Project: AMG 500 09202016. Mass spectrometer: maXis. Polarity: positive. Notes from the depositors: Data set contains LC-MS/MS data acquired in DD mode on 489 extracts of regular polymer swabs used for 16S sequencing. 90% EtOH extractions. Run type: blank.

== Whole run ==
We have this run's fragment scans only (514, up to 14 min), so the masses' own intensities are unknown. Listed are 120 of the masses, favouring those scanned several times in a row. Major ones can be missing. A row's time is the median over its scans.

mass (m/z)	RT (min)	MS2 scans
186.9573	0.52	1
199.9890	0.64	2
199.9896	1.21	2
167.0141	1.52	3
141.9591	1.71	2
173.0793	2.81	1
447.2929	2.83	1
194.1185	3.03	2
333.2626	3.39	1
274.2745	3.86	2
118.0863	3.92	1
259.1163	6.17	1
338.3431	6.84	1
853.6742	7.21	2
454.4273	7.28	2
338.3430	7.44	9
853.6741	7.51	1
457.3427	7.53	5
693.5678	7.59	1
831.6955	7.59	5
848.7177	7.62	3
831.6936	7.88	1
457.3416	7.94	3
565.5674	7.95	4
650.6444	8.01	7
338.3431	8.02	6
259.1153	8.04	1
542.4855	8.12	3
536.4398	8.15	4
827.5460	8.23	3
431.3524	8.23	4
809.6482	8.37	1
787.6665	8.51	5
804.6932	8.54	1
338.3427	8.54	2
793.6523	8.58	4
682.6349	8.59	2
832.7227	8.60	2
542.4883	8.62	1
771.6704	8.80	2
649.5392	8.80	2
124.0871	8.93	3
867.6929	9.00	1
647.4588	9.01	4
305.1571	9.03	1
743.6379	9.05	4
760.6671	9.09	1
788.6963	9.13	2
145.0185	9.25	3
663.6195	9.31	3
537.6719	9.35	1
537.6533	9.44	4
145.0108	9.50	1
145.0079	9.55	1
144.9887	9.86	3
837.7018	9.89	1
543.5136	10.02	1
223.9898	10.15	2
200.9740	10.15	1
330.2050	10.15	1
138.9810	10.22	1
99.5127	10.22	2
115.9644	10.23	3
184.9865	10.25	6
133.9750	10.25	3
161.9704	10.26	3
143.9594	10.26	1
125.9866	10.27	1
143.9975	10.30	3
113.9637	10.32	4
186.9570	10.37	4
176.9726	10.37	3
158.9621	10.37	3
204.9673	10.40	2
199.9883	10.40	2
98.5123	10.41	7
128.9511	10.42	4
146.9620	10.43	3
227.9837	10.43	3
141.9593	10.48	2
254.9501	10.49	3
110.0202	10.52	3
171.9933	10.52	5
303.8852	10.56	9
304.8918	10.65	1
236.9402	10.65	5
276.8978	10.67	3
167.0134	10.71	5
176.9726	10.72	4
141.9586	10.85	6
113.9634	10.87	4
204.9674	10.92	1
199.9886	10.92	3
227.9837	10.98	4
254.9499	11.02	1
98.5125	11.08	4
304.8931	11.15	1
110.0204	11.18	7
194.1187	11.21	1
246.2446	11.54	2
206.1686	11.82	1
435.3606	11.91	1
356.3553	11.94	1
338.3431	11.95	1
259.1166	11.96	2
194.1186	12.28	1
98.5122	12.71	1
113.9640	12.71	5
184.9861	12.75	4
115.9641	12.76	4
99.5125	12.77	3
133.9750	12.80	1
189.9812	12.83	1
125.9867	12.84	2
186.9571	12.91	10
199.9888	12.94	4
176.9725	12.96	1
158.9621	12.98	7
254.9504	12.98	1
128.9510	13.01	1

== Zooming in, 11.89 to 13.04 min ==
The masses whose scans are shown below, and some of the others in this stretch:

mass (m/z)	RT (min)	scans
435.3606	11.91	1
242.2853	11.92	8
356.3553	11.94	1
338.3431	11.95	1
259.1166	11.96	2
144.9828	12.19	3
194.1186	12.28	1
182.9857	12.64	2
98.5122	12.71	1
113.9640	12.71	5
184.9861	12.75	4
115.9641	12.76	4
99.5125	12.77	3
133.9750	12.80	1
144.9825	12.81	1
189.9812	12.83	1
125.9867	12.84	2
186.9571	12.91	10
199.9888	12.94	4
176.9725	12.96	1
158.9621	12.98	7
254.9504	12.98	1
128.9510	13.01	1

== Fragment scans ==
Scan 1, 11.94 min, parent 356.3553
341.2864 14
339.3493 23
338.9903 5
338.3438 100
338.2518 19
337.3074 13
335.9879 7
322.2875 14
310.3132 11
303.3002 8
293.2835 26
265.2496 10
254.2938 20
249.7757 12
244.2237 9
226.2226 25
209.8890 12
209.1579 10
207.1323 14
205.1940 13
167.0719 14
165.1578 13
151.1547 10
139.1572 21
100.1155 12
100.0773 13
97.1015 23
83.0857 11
Losses from the precursor: H2O to 338.3438, C2H6O to 310.3132.

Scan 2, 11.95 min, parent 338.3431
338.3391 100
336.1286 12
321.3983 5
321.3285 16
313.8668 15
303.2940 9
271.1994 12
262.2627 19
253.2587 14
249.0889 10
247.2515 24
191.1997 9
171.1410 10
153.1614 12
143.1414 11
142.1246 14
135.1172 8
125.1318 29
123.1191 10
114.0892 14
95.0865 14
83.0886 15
The ion is C22H44NO+. This scan alone may not settle the call. Much of the strong signal is not assigned to this ion.

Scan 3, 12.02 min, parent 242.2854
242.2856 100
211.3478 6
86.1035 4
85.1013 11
The ion is C16H36N+.
Fragment ions:
242.2856 C16H36N+ (precursor)
85.1013 C6H13+

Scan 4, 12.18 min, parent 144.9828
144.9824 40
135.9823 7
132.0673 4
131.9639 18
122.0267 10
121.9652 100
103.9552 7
Tentative composition C5H2N2NaS+. This scan alone may not settle the call. Much of the strong signal is not assigned to this ion.

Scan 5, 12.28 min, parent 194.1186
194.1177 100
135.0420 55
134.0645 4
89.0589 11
Tentative composition C11H16NO2+. This scan alone may not settle the call.

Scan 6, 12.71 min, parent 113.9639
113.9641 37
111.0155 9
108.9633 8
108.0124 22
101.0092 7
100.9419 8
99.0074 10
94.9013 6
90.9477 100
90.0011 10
Reads as inorganic or metal-containing ion.

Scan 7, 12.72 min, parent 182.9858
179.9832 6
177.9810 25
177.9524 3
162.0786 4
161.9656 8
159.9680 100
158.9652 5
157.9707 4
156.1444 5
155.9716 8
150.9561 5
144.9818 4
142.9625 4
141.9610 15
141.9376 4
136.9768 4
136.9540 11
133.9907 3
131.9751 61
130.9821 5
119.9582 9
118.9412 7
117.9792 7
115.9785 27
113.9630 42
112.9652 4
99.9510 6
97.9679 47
Reads as inorganic or metal-containing ion.

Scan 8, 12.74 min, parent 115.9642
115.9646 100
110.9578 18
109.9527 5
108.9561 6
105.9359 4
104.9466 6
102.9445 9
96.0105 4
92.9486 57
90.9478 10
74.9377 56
Reads as inorganic or metal-containing ion.

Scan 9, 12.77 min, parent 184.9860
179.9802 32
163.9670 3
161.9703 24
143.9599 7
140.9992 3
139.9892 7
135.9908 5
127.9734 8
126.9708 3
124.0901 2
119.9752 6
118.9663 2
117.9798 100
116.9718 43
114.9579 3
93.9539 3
Reads as inorganic or metal-containing ion.

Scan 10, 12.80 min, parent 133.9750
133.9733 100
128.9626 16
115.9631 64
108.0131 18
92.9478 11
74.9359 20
Reads as inorganic or metal-containing ion.

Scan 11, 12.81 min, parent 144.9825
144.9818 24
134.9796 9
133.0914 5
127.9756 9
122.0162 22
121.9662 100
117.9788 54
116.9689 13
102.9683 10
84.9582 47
Reads as inorganic or metal-containing ion. This scan alone may not settle the call.

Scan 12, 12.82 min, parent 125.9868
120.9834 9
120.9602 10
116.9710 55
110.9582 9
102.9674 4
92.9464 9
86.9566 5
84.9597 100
Reads as inorganic or metal-containing ion. This scan alone may not settle the call.

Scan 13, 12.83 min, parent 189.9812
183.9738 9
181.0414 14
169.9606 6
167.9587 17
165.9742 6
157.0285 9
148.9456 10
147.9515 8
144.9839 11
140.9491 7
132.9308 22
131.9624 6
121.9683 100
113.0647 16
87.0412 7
Reads as inorganic or metal-containing ion. This scan alone may not settle the call.

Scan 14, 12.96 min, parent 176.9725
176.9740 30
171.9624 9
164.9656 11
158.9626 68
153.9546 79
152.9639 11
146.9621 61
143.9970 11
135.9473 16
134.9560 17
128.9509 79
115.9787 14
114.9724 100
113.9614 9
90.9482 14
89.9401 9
Reads as inorganic or metal-containing ion.

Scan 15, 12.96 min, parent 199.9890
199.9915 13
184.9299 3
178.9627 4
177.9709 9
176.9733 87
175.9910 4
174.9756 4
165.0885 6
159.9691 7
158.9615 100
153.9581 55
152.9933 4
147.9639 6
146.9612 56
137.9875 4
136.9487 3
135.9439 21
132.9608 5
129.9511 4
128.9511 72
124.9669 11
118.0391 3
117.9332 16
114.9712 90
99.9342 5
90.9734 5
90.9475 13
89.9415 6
Reads as inorganic or metal-containing ion.

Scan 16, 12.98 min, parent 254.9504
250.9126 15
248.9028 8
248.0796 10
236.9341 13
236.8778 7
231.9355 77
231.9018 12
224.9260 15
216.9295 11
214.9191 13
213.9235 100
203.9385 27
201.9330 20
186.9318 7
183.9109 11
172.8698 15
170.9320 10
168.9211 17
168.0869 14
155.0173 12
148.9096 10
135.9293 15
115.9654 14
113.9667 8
Tentative composition C7H6Cl3N2O2+. This scan alone may not settle the call. Much of the strong signal is not assigned to this ion.

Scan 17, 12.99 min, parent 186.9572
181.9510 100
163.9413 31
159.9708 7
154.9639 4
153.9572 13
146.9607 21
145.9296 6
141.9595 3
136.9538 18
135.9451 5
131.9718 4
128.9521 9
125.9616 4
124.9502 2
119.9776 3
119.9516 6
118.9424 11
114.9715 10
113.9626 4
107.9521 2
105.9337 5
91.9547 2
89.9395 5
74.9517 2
Reads as inorganic or metal-containing ion.

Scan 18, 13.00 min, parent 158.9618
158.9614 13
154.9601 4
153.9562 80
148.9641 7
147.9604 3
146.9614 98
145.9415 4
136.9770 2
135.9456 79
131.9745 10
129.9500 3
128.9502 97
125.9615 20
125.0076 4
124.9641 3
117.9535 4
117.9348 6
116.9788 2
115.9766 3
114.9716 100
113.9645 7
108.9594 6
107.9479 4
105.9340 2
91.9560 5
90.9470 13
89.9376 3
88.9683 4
Reads as salt cluster ion.

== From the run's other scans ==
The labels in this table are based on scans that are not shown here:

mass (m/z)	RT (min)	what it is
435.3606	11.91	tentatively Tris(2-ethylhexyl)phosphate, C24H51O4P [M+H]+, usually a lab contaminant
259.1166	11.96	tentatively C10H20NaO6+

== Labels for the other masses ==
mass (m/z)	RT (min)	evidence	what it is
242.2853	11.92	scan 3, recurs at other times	C16H36N+ (perhaps background, or a peak's tail)
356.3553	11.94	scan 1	unknown
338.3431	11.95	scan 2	probably C22H44NO+ (the spectrum may be mixed)
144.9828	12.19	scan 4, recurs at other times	tentatively C5H2N2NaS+ (the spectrum may be mixed) (perhaps background, or a peak's tail)
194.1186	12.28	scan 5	tentatively C11H16NO2+
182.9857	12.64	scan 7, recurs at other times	probably an inorganic or metal-containing ion (perhaps background, or a peak's tail)
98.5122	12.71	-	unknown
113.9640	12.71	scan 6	probably an inorganic or metal-containing ion
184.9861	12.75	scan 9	probably an inorganic or metal-containing ion
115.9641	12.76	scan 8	probably an inorganic or metal-containing ion
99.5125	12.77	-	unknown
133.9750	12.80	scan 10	probably an inorganic or metal-containing ion
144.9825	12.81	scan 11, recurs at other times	probably an inorganic or metal-containing ion (perhaps background, or a peak's tail)
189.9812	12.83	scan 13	probably an inorganic or metal-containing ion
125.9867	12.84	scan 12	probably an inorganic or metal-containing ion
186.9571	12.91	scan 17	probably an inorganic or metal-containing ion
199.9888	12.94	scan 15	probably an inorganic or metal-containing ion
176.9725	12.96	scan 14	probably an inorganic or metal-containing ion
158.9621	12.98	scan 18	probably a salt cluster ion
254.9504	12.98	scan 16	tentatively C7H6Cl3N2O2+ (the spectrum may be mixed)
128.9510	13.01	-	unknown